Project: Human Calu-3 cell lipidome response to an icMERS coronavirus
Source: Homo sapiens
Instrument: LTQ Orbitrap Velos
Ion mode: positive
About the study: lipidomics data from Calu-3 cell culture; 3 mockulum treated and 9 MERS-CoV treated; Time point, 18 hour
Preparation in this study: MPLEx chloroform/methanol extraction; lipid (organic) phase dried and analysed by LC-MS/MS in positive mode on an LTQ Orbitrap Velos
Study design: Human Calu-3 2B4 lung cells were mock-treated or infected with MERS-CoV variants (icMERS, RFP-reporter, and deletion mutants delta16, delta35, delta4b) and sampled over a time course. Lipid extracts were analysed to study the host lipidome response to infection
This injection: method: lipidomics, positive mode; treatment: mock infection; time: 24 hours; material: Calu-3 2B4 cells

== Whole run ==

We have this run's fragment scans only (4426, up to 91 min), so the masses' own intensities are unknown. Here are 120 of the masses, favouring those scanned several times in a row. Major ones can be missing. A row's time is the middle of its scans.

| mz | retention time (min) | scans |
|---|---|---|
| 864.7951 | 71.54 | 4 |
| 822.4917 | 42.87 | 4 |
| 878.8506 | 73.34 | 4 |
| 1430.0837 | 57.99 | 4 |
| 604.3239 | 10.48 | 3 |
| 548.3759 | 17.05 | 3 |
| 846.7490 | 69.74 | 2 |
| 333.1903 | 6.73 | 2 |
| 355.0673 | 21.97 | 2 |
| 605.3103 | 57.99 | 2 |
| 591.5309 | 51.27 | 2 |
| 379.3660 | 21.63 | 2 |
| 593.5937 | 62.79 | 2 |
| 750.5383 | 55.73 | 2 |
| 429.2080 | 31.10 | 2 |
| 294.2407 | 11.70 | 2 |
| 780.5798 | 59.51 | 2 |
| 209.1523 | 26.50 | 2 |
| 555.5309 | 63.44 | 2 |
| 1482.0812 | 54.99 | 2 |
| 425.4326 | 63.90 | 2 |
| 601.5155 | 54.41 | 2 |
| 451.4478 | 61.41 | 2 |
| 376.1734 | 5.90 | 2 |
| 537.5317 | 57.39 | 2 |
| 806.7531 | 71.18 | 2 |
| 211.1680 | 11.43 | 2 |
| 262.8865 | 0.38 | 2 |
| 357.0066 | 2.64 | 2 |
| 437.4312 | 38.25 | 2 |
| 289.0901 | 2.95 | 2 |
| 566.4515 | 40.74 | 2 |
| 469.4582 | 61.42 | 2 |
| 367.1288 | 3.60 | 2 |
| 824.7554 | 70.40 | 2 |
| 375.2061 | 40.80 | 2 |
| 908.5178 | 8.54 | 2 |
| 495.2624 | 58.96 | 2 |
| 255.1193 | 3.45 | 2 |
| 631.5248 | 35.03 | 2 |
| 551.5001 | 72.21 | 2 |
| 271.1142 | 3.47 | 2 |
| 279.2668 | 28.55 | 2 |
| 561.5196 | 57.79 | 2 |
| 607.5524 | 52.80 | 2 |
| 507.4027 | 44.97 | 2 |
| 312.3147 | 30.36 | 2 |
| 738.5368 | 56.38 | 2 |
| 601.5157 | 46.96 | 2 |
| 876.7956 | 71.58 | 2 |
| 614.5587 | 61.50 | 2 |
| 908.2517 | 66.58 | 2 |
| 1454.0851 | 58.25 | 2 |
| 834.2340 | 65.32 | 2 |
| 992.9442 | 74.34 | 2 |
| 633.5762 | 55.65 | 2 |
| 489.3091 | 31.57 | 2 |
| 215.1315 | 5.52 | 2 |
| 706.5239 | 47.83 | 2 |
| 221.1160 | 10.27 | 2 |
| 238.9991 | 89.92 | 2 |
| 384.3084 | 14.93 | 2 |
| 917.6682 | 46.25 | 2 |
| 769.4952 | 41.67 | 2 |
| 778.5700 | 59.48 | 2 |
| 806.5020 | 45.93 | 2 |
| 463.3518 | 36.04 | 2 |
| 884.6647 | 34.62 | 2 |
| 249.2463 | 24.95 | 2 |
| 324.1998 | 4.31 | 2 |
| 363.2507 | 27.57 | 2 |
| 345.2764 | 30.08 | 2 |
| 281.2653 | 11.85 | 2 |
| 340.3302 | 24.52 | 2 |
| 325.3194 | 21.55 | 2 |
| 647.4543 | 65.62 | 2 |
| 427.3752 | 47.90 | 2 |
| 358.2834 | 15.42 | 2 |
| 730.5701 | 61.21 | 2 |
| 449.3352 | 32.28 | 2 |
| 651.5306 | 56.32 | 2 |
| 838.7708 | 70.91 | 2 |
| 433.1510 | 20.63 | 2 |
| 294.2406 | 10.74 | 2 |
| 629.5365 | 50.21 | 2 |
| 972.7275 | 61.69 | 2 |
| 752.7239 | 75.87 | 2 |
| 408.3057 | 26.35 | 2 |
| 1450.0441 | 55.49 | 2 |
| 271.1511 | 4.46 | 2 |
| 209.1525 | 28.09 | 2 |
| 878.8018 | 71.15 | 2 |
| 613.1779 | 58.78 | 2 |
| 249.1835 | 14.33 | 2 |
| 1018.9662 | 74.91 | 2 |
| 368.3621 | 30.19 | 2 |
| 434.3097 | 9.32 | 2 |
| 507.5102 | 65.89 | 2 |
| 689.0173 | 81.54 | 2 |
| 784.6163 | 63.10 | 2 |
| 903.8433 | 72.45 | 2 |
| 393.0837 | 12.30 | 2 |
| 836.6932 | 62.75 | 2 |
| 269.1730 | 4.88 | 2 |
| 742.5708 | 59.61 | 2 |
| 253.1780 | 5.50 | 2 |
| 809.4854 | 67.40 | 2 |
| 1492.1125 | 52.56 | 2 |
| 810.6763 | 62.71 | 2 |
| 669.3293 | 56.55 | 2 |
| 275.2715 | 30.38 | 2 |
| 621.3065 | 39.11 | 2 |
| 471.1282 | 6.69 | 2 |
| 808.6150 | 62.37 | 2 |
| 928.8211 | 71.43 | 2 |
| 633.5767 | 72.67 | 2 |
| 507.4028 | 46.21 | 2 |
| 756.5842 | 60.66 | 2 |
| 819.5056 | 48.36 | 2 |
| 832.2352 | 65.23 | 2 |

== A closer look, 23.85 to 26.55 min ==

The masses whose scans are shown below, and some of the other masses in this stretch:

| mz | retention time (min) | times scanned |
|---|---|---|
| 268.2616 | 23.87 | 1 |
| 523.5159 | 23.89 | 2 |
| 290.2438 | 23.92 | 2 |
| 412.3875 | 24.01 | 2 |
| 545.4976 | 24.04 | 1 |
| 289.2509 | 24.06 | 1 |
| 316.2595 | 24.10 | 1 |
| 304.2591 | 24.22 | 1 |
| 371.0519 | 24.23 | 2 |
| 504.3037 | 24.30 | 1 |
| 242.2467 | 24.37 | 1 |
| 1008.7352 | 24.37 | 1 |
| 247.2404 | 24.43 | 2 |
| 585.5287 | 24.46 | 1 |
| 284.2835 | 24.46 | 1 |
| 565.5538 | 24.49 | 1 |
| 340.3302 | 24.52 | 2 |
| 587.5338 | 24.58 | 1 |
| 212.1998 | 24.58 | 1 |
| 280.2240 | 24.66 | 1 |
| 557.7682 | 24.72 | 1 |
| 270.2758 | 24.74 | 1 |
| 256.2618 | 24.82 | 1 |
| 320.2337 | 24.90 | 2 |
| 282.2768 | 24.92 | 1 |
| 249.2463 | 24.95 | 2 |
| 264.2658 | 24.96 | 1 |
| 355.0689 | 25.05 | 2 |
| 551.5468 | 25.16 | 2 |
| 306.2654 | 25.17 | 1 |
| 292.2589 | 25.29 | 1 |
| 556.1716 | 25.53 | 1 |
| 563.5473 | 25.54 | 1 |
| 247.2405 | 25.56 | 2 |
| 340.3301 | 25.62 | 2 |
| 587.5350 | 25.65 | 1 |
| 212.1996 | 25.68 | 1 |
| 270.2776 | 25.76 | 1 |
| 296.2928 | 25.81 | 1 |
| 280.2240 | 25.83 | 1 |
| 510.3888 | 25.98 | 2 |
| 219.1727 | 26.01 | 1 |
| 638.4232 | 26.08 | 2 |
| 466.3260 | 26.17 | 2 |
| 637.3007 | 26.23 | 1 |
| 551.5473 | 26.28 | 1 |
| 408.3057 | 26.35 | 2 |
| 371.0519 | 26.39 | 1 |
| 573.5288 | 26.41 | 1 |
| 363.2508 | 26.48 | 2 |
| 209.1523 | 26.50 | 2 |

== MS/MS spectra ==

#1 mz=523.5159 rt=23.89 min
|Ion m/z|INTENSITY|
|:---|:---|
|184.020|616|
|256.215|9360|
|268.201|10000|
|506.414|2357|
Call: Ion formula probably C33H67N2O2+. This scan alone may not settle the call. Much of the strong signal is not assigned to this ion.

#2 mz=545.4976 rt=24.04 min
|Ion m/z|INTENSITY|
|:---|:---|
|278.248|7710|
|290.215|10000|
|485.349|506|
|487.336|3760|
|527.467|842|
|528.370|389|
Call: Ion formula probably C33H66N2NaO2+. This ion alone may not settle the call. Much of the strong signal is not assigned to this ion.

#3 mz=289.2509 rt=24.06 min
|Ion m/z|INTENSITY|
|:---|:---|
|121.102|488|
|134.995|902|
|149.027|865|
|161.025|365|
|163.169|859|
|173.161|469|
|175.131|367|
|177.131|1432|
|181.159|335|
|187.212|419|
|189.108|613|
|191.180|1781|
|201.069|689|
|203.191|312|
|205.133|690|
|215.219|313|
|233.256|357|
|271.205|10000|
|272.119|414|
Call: Composition C20H33O+; not identified further. This scan alone may not settle the call. Much of the strong signal is not assigned to this ion.

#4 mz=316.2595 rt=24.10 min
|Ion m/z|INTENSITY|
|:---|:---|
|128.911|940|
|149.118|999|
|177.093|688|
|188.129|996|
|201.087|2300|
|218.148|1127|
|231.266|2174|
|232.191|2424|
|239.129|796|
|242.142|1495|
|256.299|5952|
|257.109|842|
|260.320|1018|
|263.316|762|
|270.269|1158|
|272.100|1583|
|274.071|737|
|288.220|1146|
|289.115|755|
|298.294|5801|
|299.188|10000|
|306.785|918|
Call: Ion formula probably C19H35NNaO+. This ion alone may not settle the call. Much of the strong signal is not assigned to this ion.

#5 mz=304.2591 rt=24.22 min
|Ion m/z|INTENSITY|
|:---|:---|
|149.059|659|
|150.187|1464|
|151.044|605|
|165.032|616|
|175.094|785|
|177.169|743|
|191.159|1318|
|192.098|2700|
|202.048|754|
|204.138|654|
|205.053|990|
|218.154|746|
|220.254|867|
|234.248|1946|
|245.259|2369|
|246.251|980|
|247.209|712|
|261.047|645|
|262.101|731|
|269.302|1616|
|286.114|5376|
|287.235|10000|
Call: Composition C18H35NNaO+; not identified further. This ion alone may not settle the call. Much of the strong signal is not assigned to this ion.

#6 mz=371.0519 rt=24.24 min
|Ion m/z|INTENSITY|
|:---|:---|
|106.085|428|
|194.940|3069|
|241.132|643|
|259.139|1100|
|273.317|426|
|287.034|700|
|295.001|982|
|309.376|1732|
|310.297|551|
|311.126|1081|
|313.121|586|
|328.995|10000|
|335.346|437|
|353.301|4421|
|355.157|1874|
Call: Reads as metal adduct ion. This scan alone may not settle the call. Confidence 0.76.

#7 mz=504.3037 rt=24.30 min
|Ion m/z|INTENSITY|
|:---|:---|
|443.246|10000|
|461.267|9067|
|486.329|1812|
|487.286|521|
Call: Tentatively the lipid LPE 18:0 (C23H48NO7P, [M+Na]+). Much of the strong signal is not assigned to this ion.

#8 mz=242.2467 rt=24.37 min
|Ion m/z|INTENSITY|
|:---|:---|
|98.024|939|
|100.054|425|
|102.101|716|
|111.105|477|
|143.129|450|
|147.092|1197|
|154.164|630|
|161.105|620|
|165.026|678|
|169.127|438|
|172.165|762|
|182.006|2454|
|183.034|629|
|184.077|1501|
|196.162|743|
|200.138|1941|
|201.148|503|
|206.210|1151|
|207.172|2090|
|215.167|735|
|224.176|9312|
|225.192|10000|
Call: Ion formula probably C15H32NO+. This scan alone may not settle the call. Much of the strong signal is not assigned to this ion.

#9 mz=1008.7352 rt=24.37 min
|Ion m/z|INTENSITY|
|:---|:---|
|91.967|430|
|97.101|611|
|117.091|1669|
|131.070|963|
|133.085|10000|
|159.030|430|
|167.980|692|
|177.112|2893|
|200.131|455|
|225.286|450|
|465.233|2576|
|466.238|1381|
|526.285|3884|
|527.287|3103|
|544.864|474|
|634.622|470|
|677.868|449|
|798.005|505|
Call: Fragments with one fitting formula: 133.085 C6H13O3+, 131.070 C6H11O3+, 117.091 C6H13O2+, 97.101 C7H13+.

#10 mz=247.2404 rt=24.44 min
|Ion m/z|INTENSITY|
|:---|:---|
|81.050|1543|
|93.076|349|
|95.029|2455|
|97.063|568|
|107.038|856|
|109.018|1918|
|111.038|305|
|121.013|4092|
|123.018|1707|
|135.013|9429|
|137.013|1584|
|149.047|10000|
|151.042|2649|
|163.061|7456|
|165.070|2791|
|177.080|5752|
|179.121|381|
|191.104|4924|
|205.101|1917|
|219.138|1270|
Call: Composition C18H31+; not identified further. This scan alone may not settle the call. Much of the strong signal is not assigned to this ion.

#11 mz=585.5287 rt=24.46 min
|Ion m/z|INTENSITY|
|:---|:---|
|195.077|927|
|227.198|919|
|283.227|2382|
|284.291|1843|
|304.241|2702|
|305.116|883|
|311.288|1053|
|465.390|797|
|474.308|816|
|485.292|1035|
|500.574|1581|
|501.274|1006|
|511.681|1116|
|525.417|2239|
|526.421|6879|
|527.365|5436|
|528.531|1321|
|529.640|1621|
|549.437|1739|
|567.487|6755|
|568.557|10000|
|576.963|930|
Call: Composition C36H70N2NaO2+; not identified further. This ion alone may not settle the call. Much of the strong signal is not assigned to this ion.

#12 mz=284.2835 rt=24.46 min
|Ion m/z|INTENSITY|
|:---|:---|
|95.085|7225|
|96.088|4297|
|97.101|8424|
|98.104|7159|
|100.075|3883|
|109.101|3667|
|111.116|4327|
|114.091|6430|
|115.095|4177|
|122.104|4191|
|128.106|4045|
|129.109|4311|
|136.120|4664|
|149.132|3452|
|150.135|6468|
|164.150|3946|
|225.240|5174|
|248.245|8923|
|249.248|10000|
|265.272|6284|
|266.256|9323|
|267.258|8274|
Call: Neutral losses: NH3 to 267.258, H2O + NH3 to 249.248.

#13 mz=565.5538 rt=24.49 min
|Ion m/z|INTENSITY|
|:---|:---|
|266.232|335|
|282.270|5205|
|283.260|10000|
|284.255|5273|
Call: Ion formula probably C36H71N2O2+. What was isolated is the M+2 isotope of that ion.

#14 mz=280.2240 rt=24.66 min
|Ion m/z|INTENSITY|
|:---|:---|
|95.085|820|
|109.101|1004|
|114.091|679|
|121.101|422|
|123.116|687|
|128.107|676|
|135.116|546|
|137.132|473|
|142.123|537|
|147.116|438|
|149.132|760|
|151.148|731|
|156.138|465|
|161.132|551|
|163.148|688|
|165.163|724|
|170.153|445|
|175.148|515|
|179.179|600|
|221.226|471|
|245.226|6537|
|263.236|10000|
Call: Fragments with one fitting formula: 142.123 C8H16NO+, 128.107 C7H14NO+, 114.091 C6H12NO+.

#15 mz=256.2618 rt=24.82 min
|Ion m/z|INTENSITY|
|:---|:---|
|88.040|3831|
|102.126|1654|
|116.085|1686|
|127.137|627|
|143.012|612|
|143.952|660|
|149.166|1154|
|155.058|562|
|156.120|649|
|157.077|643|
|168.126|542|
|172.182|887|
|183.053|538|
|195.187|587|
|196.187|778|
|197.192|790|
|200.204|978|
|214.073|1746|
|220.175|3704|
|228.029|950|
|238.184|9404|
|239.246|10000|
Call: Ion formula probably C16H34NO+. Much of the strong signal is not assigned to this ion.

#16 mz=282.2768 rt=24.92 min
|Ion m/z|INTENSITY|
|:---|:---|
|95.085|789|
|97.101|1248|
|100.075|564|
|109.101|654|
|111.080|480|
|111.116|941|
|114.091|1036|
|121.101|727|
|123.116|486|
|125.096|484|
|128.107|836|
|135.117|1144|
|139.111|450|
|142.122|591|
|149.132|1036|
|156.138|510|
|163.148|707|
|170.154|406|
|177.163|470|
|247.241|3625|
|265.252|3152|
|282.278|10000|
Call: Tentatively the lipid FA 18:1 amide (C18H35NO, [M+H]+). Confidence 0.61.
Peak assignments:
- 282.278 = precursor
- 265.252 = C18H33O+ (NH3 lost)
- 247.241 = C18H31+ (H2O + NH3 lost)
- 170.154 = C10H20NO+
- 156.138 = C9H18NO+
- 149.132 = C11H17+
- 142.122 = C8H16NO+
- 139.111 = C9H15O+
- 135.117 = C10H15+
- 128.107 = C7H14NO+
- 125.096 = C8H13O+
- 123.116 = C9H15+
- 121.101 = C9H13+
- 114.091 = C6H12NO+
- 111.116 = C8H15+
- 111.080 = C7H11O+
- 109.101 = C8H13+
- 100.075 = C5H10NO+
- 97.101 = C7H13+
- 95.085 = C7H11+

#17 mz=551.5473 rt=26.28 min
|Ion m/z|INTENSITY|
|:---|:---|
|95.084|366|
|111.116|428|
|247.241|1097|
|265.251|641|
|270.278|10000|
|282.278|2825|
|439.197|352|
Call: Ion C35H71N2O2+, likely [M+H]+ of C35H70N2O2; structure open. Confidence 0.87.
Peak assignments:
- 282.278 = C18H36NO+
- 270.278 = C17H36NO+
- 265.251 = C18H33O+
- 247.241 = C18H31+
- 111.116 = C8H15+
Ranked candidates for C35H70N2O2 [M+H]+:
- N-[(heptadecanoylamino)methyl]heptadecanamide, CCCCCCCCCCCCCCCCC(=O)NCNC(=O)CCCCCCCCCCCCCCCC 0.41
- something else 0.59

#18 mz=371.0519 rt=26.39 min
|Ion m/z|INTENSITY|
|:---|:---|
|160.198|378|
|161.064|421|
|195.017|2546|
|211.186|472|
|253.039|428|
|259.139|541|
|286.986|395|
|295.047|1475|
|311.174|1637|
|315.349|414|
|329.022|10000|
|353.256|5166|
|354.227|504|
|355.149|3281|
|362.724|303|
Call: Reads as metal adduct ion. This scan alone may not settle the call. Confidence 0.76.

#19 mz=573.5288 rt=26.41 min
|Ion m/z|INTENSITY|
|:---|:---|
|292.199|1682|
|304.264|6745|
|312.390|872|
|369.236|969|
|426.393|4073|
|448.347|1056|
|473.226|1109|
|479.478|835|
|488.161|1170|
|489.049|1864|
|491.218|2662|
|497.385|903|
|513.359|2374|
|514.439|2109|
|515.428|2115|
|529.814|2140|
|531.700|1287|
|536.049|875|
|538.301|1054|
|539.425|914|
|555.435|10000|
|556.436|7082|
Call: Composition C35H70N2NaO2+; not identified further. This ion alone may not settle the call. Much of the strong signal is not assigned to this ion.

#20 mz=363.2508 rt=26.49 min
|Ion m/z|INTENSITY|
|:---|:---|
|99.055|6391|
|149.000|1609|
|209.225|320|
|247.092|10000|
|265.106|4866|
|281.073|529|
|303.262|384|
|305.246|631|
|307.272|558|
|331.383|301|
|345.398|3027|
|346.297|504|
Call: Composition C22H35O4+; not identified further. This scan alone may not settle the call. Much of the strong signal is not assigned to this ion.

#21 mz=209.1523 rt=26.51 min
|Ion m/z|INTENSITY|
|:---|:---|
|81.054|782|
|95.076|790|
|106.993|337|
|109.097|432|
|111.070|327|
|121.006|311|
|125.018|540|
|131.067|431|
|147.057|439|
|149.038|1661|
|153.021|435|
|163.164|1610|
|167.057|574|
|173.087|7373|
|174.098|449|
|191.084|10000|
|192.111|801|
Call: Ion formula probably C13H21O2+. Much of the strong signal is not assigned to this ion.

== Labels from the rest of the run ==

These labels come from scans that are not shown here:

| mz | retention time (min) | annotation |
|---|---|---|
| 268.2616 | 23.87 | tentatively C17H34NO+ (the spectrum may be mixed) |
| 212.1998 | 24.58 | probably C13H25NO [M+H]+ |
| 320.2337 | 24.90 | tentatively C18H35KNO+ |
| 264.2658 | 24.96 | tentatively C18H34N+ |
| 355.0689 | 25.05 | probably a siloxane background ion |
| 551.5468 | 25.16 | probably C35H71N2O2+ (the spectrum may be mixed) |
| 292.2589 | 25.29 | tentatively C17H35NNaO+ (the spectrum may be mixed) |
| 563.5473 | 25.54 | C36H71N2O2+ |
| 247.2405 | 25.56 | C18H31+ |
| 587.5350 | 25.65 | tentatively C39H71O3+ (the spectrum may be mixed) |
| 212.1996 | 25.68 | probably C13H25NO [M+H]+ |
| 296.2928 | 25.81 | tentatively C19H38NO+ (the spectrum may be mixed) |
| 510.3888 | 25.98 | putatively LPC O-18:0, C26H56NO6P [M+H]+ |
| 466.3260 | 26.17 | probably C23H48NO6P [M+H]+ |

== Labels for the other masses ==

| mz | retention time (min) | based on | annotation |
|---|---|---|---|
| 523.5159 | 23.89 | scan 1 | tentatively C33H67N2O2+ (the spectrum may be mixed) |
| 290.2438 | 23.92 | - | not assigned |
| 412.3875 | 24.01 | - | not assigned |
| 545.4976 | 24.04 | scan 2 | tentatively C33H66N2NaO2+ (the spectrum may be mixed) |
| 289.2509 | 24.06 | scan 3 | probably C20H33O+ (the spectrum may be mixed) |
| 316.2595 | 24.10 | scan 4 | tentatively C19H35NNaO+ (the spectrum may be mixed) |
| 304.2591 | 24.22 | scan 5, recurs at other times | probably C18H35NNaO+ (the spectrum may be mixed) (perhaps background, or a peak's tail) |
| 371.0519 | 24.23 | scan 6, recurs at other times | probably a metal adduct ion (perhaps background, or a peak's tail) |
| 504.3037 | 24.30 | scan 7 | tentatively LPE 18:0, C23H48NO7P [M+Na]+ (the spectrum may be mixed) |
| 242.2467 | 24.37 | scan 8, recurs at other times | tentatively C15H32NO+ (the spectrum may be mixed) (perhaps background, or a peak's tail) |
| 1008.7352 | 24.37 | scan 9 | not assigned |
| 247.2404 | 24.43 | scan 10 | probably C18H31+ (the spectrum may be mixed) |
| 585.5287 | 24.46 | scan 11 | probably C36H70N2NaO2+ (the spectrum may be mixed) |
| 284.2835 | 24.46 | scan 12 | not assigned |
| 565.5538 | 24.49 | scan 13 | perhaps an isotope peak of C36H71N2O2+ |
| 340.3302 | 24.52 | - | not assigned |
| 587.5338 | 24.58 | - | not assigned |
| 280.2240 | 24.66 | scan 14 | not assigned |
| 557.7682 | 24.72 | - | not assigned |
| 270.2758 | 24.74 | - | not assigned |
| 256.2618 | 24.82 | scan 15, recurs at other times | tentatively C16H34NO+ (the spectrum may be mixed) (perhaps background, or a peak's tail) |
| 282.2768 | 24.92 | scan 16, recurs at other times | tentatively FA 18:1 amide, C18H35NO [M+H]+, usually a lab contaminant (perhaps background, or a peak's tail) |
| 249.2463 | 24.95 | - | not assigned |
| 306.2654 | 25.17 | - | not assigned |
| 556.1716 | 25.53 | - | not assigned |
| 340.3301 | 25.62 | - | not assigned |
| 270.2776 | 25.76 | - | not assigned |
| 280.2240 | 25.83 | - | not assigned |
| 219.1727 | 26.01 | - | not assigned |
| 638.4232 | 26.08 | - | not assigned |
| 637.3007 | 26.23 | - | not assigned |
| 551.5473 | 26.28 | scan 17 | probably C35H70N2O2 [M+H]+ |
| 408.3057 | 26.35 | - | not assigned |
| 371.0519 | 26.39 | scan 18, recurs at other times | probably a metal adduct ion (perhaps background, or a peak's tail) |
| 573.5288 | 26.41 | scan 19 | probably C35H70N2NaO2+ (the spectrum may be mixed) |
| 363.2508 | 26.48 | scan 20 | probably C22H35O4+ (the spectrum may be mixed) |
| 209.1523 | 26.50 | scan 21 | tentatively C13H21O2+ (the spectrum may be mixed) |